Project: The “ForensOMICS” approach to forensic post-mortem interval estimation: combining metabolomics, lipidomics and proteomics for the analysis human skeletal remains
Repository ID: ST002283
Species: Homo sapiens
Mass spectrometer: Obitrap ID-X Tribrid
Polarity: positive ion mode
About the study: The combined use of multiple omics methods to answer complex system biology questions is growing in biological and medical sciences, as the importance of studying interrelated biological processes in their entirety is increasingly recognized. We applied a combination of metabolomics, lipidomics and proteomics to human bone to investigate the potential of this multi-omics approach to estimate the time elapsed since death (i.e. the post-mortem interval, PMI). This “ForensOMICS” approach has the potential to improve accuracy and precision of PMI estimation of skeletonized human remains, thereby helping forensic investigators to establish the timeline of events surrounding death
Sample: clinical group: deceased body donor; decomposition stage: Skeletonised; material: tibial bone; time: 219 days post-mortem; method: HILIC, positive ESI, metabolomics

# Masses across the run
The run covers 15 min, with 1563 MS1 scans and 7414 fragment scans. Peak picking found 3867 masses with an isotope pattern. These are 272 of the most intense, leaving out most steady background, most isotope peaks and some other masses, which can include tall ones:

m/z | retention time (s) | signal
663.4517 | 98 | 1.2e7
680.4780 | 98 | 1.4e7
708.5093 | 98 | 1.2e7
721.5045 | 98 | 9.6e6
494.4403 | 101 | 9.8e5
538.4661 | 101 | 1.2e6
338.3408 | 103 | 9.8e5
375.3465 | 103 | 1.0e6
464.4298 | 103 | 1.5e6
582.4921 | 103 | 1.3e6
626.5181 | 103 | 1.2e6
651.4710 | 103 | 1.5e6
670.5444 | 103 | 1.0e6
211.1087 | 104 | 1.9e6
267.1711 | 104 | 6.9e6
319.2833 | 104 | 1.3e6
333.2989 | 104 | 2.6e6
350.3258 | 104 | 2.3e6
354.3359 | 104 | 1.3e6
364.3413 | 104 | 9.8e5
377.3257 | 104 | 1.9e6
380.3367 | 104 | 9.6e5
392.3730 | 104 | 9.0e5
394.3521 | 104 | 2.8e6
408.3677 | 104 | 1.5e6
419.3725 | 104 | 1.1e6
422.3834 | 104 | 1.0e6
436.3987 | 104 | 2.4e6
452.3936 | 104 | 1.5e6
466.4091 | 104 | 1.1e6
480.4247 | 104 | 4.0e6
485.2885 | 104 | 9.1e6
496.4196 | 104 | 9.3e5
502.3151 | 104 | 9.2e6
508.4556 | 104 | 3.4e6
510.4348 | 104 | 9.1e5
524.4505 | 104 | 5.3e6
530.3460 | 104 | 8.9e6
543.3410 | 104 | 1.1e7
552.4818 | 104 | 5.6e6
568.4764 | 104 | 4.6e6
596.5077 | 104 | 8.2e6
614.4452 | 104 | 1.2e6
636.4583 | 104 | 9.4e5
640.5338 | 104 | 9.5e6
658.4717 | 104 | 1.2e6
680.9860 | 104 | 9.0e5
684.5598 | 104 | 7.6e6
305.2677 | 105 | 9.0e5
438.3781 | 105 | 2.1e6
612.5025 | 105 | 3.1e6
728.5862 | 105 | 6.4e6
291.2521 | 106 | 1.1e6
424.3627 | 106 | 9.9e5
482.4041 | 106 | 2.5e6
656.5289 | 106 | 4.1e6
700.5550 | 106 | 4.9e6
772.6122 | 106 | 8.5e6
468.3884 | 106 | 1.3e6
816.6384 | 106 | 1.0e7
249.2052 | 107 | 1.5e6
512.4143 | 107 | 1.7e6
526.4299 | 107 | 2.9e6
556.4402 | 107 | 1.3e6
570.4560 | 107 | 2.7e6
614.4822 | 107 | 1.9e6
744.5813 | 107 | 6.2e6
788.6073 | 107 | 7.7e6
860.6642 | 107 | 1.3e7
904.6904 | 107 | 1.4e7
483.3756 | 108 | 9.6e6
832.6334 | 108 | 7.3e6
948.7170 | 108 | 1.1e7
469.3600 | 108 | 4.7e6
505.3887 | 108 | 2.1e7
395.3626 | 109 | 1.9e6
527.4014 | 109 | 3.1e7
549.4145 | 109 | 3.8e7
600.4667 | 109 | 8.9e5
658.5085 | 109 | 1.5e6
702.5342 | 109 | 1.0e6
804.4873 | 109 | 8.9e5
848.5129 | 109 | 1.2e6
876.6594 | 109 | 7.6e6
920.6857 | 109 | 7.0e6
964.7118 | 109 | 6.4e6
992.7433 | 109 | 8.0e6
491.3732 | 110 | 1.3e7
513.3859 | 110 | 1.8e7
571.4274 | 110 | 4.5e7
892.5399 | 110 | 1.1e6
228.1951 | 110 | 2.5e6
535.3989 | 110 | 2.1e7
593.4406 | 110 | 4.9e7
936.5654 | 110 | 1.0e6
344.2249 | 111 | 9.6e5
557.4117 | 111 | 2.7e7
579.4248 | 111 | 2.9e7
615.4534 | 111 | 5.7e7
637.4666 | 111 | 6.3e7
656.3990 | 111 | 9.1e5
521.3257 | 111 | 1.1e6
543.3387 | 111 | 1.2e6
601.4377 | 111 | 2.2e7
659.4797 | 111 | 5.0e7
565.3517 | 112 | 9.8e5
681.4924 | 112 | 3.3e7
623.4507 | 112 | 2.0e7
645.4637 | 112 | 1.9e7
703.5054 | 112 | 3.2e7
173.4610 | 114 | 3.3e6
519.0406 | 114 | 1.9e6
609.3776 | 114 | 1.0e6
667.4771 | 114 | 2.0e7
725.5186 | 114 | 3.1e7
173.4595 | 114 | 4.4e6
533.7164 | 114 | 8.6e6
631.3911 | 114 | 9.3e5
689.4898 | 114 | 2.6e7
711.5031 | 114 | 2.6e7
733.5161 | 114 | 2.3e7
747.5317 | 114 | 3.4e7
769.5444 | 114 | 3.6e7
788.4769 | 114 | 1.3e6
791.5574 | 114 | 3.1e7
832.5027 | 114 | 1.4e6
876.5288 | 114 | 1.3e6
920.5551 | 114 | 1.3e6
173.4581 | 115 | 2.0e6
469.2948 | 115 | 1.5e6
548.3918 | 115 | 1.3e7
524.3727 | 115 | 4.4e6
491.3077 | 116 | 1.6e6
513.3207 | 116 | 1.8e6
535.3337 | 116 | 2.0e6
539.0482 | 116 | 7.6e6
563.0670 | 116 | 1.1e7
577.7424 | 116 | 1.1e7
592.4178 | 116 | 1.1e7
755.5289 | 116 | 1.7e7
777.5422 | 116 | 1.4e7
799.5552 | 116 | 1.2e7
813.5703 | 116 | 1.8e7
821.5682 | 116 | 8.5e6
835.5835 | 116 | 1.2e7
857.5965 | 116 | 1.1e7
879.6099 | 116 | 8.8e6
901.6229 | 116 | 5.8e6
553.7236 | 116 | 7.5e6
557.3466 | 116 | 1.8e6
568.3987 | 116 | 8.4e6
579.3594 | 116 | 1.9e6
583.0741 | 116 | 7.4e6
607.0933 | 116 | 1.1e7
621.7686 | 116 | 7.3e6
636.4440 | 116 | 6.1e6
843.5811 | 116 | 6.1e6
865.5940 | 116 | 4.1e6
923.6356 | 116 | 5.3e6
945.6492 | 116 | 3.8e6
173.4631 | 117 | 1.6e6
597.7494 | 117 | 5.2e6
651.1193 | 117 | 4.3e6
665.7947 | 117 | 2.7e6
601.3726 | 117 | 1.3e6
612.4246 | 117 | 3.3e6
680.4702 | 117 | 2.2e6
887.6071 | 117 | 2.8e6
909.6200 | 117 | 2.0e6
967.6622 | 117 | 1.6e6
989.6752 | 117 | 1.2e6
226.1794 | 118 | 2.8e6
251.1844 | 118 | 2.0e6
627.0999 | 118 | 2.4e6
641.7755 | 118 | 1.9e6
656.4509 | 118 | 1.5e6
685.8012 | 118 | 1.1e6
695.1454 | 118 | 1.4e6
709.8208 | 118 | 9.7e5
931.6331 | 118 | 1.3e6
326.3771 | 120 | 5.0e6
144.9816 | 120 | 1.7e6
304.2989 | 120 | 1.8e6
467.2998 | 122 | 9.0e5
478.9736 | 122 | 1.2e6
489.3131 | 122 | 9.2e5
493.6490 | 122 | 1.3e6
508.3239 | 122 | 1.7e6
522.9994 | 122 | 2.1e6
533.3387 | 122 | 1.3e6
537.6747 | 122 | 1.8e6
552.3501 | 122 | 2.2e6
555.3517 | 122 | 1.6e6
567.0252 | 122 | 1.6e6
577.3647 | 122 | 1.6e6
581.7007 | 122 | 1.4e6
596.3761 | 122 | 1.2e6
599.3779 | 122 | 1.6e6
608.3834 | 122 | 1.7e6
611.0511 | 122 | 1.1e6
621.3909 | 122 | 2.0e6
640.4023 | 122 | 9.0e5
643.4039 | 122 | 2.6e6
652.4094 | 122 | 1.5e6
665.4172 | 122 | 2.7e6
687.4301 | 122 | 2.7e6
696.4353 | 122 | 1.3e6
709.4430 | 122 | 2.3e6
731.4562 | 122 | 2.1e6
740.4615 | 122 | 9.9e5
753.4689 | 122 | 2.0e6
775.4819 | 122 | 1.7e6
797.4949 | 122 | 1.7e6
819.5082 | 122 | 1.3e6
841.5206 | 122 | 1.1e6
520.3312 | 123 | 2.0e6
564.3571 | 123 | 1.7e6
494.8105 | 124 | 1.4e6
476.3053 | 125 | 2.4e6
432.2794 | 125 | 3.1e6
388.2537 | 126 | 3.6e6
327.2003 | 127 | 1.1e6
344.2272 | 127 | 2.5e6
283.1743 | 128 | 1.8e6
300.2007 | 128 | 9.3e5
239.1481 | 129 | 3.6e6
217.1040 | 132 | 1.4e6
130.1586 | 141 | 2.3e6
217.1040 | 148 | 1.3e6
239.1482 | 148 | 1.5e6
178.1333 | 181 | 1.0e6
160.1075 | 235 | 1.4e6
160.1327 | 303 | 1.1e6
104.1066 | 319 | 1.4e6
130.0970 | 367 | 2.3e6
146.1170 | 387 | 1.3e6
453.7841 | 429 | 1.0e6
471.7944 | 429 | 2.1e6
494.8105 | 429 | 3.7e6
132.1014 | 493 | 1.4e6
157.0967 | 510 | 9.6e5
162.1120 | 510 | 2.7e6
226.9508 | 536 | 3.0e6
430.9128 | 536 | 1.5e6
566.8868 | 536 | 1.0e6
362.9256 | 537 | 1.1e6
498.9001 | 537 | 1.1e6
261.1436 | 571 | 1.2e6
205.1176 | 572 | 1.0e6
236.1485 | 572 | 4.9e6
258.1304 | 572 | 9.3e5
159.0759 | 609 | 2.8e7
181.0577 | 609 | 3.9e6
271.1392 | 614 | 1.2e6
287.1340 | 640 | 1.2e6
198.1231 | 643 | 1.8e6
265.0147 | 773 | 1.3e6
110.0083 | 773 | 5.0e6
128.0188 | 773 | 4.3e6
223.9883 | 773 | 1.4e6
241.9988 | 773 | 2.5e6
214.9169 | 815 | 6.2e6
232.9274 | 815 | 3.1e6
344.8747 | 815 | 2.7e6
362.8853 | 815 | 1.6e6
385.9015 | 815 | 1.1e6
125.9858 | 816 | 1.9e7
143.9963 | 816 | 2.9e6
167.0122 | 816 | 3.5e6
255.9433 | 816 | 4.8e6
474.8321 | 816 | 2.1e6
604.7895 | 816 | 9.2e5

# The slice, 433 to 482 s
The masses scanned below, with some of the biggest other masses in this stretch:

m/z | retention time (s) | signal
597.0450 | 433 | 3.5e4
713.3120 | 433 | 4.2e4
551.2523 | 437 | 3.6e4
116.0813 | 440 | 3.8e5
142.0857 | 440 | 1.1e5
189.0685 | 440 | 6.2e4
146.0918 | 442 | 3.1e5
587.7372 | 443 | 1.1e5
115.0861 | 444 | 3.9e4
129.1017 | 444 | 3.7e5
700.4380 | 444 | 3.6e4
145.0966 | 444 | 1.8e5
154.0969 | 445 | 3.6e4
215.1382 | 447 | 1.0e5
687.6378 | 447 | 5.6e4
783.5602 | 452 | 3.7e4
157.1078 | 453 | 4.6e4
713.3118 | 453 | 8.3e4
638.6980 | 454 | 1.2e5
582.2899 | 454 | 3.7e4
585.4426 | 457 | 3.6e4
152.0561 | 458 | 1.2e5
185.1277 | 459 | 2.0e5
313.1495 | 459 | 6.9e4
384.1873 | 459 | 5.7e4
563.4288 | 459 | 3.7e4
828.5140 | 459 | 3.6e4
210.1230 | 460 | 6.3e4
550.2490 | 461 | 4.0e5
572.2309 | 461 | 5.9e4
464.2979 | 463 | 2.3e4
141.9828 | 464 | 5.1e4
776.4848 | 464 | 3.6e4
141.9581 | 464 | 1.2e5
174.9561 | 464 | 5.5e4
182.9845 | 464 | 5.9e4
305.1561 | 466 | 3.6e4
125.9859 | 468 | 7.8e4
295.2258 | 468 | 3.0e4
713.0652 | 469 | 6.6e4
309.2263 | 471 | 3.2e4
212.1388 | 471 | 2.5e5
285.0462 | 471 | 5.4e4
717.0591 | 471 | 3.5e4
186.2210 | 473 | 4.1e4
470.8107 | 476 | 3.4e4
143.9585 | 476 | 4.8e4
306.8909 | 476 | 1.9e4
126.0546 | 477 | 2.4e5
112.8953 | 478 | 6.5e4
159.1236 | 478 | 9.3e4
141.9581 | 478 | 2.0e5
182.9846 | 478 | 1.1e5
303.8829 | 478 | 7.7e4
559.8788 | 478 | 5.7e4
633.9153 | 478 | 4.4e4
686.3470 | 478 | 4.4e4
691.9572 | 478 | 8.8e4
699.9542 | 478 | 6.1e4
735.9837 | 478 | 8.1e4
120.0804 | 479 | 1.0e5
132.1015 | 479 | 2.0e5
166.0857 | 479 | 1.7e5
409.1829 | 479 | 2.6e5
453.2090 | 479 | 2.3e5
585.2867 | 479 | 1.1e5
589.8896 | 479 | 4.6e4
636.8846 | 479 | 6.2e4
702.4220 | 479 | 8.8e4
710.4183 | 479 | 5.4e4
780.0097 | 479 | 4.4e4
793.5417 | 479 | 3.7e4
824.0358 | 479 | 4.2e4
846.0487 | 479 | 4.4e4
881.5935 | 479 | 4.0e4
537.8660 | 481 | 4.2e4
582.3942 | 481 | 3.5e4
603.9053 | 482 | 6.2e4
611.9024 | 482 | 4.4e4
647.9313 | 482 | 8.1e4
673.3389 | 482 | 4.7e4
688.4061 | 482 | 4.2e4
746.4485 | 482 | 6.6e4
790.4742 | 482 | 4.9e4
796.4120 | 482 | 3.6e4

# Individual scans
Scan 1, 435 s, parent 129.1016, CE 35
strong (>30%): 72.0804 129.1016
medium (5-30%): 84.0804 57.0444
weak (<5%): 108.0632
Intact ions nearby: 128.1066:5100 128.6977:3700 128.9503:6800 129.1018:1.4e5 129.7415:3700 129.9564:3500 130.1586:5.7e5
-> C6H13N2O+; most likely C6H12N2O as [M+H]+. No structure assigned.
Annotated peaks: m/z 129.1016 C6H13N2O+ (precursor); m/z 84.0804 C5H10N+ (loss of CH3NO); m/z 72.0804 C4H10N+ (loss of C2H3NO); m/z 57.0444 C2H5N2+ (loss of C4H8O)

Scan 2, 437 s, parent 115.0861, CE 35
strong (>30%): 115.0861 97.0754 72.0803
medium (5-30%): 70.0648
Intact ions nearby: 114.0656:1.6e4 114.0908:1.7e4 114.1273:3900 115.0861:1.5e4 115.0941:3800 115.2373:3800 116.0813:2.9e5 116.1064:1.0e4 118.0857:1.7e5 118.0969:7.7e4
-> C5H11N2O+; most likely C5H10N2O as [M+H]+. No structure assigned.
Annotated peaks: m/z 115.0861 C5H11N2O+ (precursor); m/z 97.0754 C5H9N2+ (loss of H2O); m/z 72.0803 C4H10N+ (loss of HNCO); m/z 70.0648 C4H8N+ (loss of CH3NO)

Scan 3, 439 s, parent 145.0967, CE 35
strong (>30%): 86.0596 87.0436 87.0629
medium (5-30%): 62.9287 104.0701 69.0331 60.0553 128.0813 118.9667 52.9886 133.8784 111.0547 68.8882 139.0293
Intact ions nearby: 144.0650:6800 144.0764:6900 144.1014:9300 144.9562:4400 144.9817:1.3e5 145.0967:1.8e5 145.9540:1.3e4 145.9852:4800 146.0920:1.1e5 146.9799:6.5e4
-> C6H13N2O2+; most likely C6H12N2O2 as [M+H]+. No structure assigned.
Annotated peaks: m/z 111.0547 C5H7N2O+; m/z 104.0701 C4H10NO2+ (loss of C2H3N); m/z 87.0436 C4H7O2+ (loss of C2H6N2); m/z 86.0596 C4H8NO+ (loss of C2H5NO); m/z 69.0331 C4H5O+ (loss of C2H8N2O)
Possible structures for C6H12N2O2 [M+H]+ (probability): CC(N)=NCCCC(=O)O (in silico) 0.22; other 0.78

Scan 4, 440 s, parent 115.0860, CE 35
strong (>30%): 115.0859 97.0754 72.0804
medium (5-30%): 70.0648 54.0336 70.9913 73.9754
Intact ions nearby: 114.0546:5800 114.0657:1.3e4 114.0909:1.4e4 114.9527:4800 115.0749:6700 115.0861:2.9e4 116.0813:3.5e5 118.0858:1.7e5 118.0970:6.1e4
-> C5H11N2O+; most likely C5H10N2O as [M+H]+. No structure assigned.
Annotated peaks: m/z 115.0859 C5H11N2O+ (precursor); m/z 97.0754 C5H9N2+ (loss of H2O); m/z 72.0804 C4H10N+ (loss of HNCO); m/z 70.0648 C4H8N+ (loss of CH3NO); m/z 54.0336 C3H4N+ (loss of C2H7NO)

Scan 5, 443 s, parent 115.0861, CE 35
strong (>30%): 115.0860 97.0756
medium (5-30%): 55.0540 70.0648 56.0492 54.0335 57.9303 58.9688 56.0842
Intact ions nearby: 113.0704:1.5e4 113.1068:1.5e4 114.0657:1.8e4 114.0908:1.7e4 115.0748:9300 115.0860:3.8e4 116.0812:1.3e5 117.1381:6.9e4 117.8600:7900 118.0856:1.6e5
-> C5H11N2O+; most likely C5H10N2O as [M+H]+. No structure assigned.
Annotated peaks: m/z 115.0860 C5H11N2O+ (precursor); m/z 97.0756 C5H9N2+ (loss of H2O); m/z 70.0648 C4H8N+ (loss of CH3NO); m/z 56.0492 C3H6N+ (loss of C2H5NO); m/z 55.0540 C4H7+ (loss of CH4N2O); m/z 54.0335 C3H4N+ (loss of C2H7NO)

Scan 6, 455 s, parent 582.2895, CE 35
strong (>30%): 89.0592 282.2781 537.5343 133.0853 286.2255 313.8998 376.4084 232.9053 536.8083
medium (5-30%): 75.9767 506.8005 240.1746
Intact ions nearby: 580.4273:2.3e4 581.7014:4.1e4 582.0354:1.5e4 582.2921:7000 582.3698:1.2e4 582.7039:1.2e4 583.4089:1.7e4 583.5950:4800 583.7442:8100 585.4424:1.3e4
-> Ion formula C30H40N5O7+; adduct and structure open. This scan alone may not settle the call. The spectrum may be mixed.

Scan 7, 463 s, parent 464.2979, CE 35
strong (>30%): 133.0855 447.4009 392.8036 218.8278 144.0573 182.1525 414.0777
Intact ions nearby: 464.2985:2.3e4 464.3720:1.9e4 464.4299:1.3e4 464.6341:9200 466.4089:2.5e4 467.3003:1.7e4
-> Ion formula probably C26H42NO6+. This scan alone may not settle the call. Much of the strong signal is not assigned to this ion. The spectrum may be mixed.

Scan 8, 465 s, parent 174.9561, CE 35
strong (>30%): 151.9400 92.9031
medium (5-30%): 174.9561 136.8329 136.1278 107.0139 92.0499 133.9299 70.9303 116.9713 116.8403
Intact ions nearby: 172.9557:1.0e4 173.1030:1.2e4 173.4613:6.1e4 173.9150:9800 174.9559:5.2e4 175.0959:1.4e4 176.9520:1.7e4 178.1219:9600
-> Likely inorganic or metal-containing ion.

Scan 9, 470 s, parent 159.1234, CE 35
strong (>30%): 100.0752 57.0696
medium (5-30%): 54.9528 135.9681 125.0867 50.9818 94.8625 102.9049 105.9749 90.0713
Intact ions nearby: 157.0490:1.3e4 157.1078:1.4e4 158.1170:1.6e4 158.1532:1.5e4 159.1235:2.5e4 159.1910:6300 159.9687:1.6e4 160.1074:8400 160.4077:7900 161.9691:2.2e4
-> Ion formula C6H15N4O+; adduct and structure open. This scan alone may not settle the call.
Annotated peaks: m/z 100.0752 C5H10NO+ (loss of CH5N3); m/z 57.0696 C4H9+
Possible structures for C6H14N4O [M+H]+ (probability): 5-(diaminomethylideneamino)pentanamide, N=C(N)NCCCCC(N)=O (in silico) 0.06; 2-[(4S)-4-amino-5-oxopentyl]guanidine, N=C(N)NCCCC(N)C=O 0.04; other 0.90

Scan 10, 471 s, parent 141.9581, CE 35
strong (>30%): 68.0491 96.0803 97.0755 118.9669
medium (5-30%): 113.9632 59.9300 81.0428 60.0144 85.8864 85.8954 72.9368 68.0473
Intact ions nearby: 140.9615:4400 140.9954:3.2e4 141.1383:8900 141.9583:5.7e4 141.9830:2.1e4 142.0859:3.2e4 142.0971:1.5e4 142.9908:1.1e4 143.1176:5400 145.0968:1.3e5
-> Likely inorganic or metal-containing ion. This scan alone may not settle the call. The spectrum may be mixed.

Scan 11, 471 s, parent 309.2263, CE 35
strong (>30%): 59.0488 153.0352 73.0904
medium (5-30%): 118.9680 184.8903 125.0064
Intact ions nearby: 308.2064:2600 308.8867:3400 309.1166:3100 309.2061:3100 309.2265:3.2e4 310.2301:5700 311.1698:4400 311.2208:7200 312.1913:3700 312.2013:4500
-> Ion formula probably C15H33O6+. This scan alone may not settle the call. Much of the strong signal is not assigned to this ion.

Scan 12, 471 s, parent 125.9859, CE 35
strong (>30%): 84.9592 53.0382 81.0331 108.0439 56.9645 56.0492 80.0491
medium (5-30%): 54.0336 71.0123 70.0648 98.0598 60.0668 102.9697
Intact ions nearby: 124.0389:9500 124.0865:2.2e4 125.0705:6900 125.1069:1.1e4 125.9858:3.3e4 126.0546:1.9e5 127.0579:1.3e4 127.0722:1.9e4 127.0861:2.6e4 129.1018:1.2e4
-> No confident formula. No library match. The spectrum may be mixed.

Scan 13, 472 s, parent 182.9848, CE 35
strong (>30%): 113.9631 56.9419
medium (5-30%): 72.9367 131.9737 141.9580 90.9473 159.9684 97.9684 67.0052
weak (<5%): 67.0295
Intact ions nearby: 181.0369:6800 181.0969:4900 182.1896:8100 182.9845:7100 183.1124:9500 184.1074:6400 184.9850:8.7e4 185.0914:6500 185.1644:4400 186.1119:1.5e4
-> Likely inorganic or metal-containing ion. The spectrum may be mixed.

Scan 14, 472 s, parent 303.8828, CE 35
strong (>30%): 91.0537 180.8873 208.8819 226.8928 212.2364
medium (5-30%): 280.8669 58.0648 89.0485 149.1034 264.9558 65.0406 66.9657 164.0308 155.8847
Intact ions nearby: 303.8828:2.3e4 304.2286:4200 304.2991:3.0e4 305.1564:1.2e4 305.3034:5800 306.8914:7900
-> Likely inorganic or metal-containing ion. The spectrum may be mixed.

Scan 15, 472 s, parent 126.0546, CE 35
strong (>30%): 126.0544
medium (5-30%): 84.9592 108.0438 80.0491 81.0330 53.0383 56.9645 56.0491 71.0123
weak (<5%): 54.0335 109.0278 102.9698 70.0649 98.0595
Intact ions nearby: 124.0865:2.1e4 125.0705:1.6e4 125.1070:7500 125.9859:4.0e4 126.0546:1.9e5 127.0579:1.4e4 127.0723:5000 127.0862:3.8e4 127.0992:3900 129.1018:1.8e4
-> C6H8NO2+; most likely C6H7NO2 as [M+H]+. No structure assigned.
Annotated peaks: m/z 126.0544 C6H8NO2+ (precursor); m/z 109.0278 C6H5O2+ (loss of NH3); m/z 108.0438 C6H6NO+ (loss of H2O); m/z 98.0595 C5H8NO+ (loss of CO); m/z 81.0330 C5H5O+ (loss of CH3NO); m/z 80.0491 C5H6N+ (loss of CH2O2); m/z 71.0123 C3H3O2+ (loss of C3H5N); m/z 70.0649 C4H8N+ (loss of C2O2); m/z 56.0491 C3H6N+ (loss of C3H2O2); m/z 54.0335 C3H4N+ (loss of C3H4O2); m/z 53.0383 C4H5+ (loss of C2H3NO2)
Possible structures for C6H7NO2 [M+H]+ (probability): 2-methyl-4H-1,4-oxazepin-5-one, CC1=CNC(=O)C=CO1 0.05; 5-hydroxy-2-methyl-3H-pyridin-4-one, CC1=NC=C(O)C(=O)C1 0.04; 5-hydroxy-6-methyl-3H-pyridin-4-one, CC1=C(O)C(=O)CC=N1 0.03; other 0.88

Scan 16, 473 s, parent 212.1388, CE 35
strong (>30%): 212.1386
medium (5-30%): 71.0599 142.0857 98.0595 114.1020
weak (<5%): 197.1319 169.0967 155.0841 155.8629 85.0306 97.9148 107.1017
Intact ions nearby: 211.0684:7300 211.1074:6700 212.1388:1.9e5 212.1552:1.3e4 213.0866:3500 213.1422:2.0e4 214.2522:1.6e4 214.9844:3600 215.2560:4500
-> Ion formula C10H18N3O2+; adduct and structure open.
Annotated peaks: m/z 212.1386 C10H18N3O2+ (precursor); m/z 169.0967 C8H13N2O2+ (loss of C2H5N); m/z 142.0857 C7H12NO2+ (loss of C3H6N2); m/z 114.1020 C5H12N3+ (loss of C5H6O2); m/z 98.0595 C5H8NO+; m/z 71.0599 C3H7N2+

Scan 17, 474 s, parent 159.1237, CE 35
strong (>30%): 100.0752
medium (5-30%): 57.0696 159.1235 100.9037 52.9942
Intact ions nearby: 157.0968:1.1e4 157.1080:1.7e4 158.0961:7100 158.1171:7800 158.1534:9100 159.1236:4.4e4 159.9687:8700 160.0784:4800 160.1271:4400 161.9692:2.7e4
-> Ion formula probably C6H15N4O+.
Annotated peaks: m/z 159.1235 C6H15N4O+ (precursor); m/z 100.0752 C5H10NO+ (loss of CH5N3); m/z 57.0696 C4H9+
Possible structures for C6H14N4O [M+H]+ (probability): 5-(diaminomethylideneamino)pentanamide, N=C(N)NCCCCC(N)=O (in silico) 0.04; 2-[(4S)-4-amino-5-oxopentyl]guanidine, N=C(N)NCCCC(N)C=O 0.04; 3-(diaminomethylidene)-1,1-diethylurea, CCN(CC)C(=O)N=C(N)N 0.03; other 0.89

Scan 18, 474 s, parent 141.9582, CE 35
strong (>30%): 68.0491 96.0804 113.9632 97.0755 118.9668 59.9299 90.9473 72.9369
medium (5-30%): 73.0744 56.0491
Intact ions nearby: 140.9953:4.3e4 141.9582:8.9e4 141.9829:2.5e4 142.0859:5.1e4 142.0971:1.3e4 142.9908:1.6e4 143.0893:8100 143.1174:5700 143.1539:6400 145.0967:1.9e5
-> Likely inorganic or metal-containing ion. This scan alone may not settle the call. The spectrum may be mixed.

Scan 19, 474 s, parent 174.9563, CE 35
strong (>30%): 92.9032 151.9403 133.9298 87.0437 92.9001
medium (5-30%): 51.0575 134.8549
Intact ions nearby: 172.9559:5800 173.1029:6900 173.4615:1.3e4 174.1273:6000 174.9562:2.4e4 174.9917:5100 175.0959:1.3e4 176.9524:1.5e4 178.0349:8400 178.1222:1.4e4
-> Likely inorganic or metal-containing ion.

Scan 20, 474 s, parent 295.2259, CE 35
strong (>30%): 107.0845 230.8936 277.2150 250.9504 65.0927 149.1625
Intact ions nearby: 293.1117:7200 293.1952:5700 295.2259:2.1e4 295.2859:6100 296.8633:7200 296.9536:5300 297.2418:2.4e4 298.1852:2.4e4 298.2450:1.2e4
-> Ion formula C18H31O3+; adduct and structure open. Much of the strong signal is not assigned to this ion.

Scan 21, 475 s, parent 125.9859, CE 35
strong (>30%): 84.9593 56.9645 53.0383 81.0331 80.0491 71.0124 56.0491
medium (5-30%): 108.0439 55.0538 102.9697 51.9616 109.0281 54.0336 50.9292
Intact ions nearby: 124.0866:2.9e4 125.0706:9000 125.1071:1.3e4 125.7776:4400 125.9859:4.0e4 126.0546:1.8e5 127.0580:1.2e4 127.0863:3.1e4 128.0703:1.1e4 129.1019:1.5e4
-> No confident formula. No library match. The spectrum may be mixed.

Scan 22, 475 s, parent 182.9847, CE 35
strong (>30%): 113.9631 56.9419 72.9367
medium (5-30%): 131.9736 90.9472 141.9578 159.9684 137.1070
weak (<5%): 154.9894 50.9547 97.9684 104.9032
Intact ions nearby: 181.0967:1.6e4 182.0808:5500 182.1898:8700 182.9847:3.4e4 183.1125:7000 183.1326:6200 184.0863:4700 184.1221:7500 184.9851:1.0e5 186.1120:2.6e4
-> Likely inorganic or metal-containing ion.

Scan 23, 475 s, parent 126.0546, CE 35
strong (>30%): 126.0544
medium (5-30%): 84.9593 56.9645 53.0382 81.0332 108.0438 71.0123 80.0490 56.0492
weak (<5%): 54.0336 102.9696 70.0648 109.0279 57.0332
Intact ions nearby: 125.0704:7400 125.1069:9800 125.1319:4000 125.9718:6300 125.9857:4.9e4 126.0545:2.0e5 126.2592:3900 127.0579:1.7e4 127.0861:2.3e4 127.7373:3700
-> C6H8NO2+; most likely C6H7NO2 as [M+H]+. No structure assigned.
Annotated peaks: m/z 126.0544 C6H8NO2+ (precursor); m/z 109.0279 C6H5O2+ (loss of NH3); m/z 108.0438 C6H6NO+ (loss of H2O); m/z 81.0332 C5H5O+ (loss of CH3NO); m/z 80.0490 C5H6N+ (loss of CH2O2); m/z 71.0123 C3H3O2+ (loss of C3H5N); m/z 70.0648 C4H8N+ (loss of C2O2); m/z 57.0332 C3H5O+ (loss of C3H3NO); m/z 56.0492 C3H6N+ (loss of C3H2O2); m/z 54.0336 C3H4N+ (loss of C3H4O2); m/z 53.0382 C4H5+ (loss of C2H3NO2)
Possible structures for C6H7NO2 [M+H]+ (probability): 7-methyl-4H-1,4-oxazepin-5-one, CC1=CC(=O)NC=CO1 0.09; 2-methyl-4H-1,4-oxazepin-5-one, CC1=CNC(=O)C=CO1 0.06; Cc1occc(=O)c1N (in silico) 0.04; 2-methyl-1,4-oxazepin-6-ol, CC1=CN=CC(O)=CO1 0.03; Cc1c(N)occc1=O (in silico) 0.03; other 0.75

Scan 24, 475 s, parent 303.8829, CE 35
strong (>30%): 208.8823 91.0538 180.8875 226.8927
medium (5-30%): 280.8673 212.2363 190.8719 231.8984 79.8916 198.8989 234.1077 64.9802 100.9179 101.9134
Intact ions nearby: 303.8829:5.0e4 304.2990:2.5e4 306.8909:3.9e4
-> Likely inorganic or metal-containing ion.

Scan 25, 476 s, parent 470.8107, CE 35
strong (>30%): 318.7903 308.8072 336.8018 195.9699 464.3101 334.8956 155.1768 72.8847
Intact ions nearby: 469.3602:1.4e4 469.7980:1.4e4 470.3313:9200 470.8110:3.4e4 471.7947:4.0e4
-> Likely inorganic or metal-containing ion.

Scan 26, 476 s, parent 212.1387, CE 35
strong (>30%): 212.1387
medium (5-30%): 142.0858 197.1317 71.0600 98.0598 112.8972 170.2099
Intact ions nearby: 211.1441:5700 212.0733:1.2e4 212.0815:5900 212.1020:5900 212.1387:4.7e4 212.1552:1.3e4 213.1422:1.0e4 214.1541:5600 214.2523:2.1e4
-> Ion formula C10H18N3O2+; adduct and structure open.
Annotated peaks: m/z 212.1387 C10H18N3O2+ (precursor); m/z 142.0858 C7H12NO2+ (loss of C3H6N2); m/z 98.0598 C5H8NO+; m/z 71.0600 C3H7N2+

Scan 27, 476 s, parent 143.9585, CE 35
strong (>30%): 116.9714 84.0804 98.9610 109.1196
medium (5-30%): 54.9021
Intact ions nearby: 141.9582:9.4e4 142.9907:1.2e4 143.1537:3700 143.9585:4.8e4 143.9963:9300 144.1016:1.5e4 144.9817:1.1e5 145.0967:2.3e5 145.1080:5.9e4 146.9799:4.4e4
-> Likely inorganic or metal-containing ion. This scan alone may not settle the call.

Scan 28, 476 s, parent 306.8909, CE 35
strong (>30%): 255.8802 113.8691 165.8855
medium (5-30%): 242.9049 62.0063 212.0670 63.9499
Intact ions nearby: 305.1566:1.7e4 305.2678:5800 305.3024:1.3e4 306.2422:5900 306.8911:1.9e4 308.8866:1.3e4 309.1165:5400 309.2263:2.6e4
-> Likely inorganic or metal-containing ion.

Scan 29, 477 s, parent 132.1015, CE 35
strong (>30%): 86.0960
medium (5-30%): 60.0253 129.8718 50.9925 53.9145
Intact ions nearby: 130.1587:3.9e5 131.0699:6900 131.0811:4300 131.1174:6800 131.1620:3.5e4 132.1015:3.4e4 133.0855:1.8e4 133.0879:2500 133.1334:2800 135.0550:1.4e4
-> C6H14NO2+; most likely C6H13NO2 as [M+H]+. No structure assigned. Likely class: Carboxylic acids and derivatives.
Annotated peaks: m/z 86.0960 C5H12N+ (loss of CH2O2)

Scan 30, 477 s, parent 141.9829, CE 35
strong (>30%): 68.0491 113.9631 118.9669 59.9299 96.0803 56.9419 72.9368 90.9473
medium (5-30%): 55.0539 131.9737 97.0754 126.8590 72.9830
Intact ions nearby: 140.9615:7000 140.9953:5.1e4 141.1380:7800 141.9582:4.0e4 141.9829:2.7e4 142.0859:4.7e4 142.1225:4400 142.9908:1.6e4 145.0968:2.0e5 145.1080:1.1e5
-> Likely inorganic or metal-containing ion. This scan alone may not settle the call. The spectrum may be mixed.

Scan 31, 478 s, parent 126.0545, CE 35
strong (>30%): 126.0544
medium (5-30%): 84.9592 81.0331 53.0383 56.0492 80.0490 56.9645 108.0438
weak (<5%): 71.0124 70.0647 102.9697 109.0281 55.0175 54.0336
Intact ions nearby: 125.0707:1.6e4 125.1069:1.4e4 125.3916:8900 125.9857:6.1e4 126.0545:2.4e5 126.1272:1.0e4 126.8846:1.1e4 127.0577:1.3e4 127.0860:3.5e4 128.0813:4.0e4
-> C6H8NO2+; most likely C6H7NO2 as [M+H]+. No structure assigned.
Annotated peaks: m/z 126.0544 C6H8NO2+ (precursor); m/z 109.0281 C6H5O2+ (loss of NH3); m/z 108.0438 C6H6NO+ (loss of H2O); m/z 81.0331 C5H5O+ (loss of CH3NO); m/z 80.0490 C5H6N+ (loss of CH2O2); m/z 71.0124 C3H3O2+ (loss of C3H5N); m/z 70.0647 C4H8N+ (loss of C2O2); m/z 56.0492 C3H6N+ (loss of C3H2O2); m/z 55.0175 C3H3O+ (loss of C3H5NO); m/z 54.0336 C3H4N+ (loss of C3H4O2); m/z 53.0383 C4H5+ (loss of C2H3NO2)
Possible structures for C6H7NO2 [M+H]+ (probability): 7-methyl-4H-1,4-oxazepin-5-one, CC1=CC(=O)NC=CO1 0.09; 2-methyl-4H-1,4-oxazepin-5-one, CC1=CNC(=O)C=CO1 0.06; Cc1occc(=O)c1N (in silico) 0.04; 2-methyl-1,4-oxazepin-6-ol, CC1=CN=CC(O)=CO1 0.03; Cc1c(N)occc1=O (in silico) 0.03; other 0.75

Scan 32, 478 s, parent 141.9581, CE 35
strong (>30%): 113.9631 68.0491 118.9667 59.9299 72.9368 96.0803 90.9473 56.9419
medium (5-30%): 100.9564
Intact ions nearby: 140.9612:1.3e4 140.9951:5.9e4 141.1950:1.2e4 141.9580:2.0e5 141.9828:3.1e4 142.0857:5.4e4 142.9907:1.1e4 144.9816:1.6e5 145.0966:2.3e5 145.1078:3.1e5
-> Likely inorganic or metal-containing ion. This scan alone may not settle the call.

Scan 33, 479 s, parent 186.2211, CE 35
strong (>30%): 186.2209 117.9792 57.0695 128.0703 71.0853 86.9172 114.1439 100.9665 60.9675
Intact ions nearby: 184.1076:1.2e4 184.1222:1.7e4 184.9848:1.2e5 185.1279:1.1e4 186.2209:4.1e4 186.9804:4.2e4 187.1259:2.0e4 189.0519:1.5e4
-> Ion formula probably C12H28N+. Much of the strong signal is not assigned to this ion.

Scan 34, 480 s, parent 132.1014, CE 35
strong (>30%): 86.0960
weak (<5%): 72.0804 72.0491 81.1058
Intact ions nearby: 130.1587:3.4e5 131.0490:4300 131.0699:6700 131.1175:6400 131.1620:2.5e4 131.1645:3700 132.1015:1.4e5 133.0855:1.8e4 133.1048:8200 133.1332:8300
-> C6H14NO2+; most likely C6H13NO2 as [M+H]+. No structure assigned. Likely class: Carboxylic acids and derivatives.
Annotated peaks: m/z 86.0960 C5H12N+ (loss of CH2O2)
Possible structures for C6H13NO2 [M+H]+ (probability): Leucine, CC(C)CC(N)C(=O)O 0.20; Isoleucine, CCC(C)C(N)C(=O)O 0.06; other 0.74

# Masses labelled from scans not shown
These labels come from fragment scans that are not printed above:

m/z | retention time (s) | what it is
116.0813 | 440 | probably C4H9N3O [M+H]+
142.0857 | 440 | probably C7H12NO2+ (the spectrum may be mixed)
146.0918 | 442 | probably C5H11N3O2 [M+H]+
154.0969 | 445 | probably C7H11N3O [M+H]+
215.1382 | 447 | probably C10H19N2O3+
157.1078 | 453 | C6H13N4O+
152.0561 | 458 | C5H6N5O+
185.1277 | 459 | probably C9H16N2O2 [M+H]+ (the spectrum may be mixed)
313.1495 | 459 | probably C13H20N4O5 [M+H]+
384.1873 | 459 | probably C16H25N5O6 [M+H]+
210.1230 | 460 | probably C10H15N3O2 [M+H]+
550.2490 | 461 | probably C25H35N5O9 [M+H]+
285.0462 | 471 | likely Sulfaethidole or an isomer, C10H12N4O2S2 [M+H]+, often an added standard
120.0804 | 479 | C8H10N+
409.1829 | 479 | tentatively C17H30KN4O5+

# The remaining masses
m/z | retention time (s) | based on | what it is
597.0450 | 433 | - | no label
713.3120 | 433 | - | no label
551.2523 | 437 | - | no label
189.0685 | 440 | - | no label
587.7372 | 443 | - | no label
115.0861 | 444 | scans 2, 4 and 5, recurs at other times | probably C5H10N2O [M+H]+ (perhaps background, or a peak's tail)
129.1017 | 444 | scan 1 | probably C6H12N2O [M+H]+
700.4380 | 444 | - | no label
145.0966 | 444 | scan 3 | probably C6H12N2O2 [M+H]+
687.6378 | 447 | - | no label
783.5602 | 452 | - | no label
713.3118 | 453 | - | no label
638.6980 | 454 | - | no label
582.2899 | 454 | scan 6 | probably C30H40N5O7+ (the spectrum may be mixed)
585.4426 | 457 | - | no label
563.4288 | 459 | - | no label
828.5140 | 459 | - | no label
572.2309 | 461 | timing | probably [M+Na]+ of the molecule that gives 550.2490 (C25H35N5O9)
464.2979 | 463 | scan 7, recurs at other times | tentatively C26H42NO6+ (the spectrum may be mixed) (perhaps background, or a peak's tail)
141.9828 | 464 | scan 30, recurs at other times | probably an inorganic or metal-containing ion (perhaps background, or a peak's tail)
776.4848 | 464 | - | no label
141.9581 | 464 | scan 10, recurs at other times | probably an inorganic or metal-containing ion (perhaps background, or a peak's tail)
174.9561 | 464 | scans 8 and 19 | probably an inorganic or metal-containing ion
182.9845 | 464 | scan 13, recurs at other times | probably an inorganic or metal-containing ion (perhaps background, or a peak's tail)
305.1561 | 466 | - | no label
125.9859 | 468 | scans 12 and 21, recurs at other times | no label (perhaps background, or a peak's tail)
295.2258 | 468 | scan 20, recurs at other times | probably C18H31O3+ (the spectrum may be mixed) (perhaps background, or a peak's tail)
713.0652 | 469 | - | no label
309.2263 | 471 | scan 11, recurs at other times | tentatively C15H33O6+ (the spectrum may be mixed) (perhaps background, or a peak's tail)
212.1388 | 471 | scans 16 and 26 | C10H18N3O2+
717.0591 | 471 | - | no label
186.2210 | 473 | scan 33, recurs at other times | tentatively C12H28N+ (the spectrum may be mixed) (perhaps background, or a peak's tail)
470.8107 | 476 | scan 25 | probably an inorganic or metal-containing ion
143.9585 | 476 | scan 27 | probably an inorganic or metal-containing ion
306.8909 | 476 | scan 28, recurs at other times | probably an inorganic or metal-containing ion (perhaps background, or a peak's tail)
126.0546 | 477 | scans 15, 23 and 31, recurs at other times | probably C6H7NO2 [M+H]+ (perhaps background, or a peak's tail)
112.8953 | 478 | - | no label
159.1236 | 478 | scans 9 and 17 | probably C6H15N4O+
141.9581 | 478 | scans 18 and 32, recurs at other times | probably an inorganic or metal-containing ion (perhaps background, or a peak's tail)
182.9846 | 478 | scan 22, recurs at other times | probably an inorganic or metal-containing ion (perhaps background, or a peak's tail)
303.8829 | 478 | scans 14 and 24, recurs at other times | probably an inorganic or metal-containing ion (perhaps background, or a peak's tail)
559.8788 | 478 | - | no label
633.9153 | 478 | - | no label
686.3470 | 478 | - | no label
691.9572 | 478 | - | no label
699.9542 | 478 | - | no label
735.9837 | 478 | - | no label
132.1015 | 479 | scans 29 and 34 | probably C6H13NO2 [M+H]+
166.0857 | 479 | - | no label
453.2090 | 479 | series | probably an ethoxylated polymer, one of a series with steps of C2H4O
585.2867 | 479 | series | probably an ethoxylated polymer, one of a series with steps of C2H4O
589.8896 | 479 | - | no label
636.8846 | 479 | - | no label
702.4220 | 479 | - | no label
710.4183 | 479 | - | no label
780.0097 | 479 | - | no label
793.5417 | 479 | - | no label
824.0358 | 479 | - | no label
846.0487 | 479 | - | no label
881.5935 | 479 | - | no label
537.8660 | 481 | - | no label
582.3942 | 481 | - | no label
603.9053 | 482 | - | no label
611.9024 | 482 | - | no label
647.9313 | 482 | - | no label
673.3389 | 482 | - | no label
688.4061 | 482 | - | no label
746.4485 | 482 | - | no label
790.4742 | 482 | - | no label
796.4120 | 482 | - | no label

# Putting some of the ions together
- At 461 s, 2 masses probably come from one molecule, C25H35N5O9: 550.2490 [M+H]+ and 572.2309 [M+Na]+.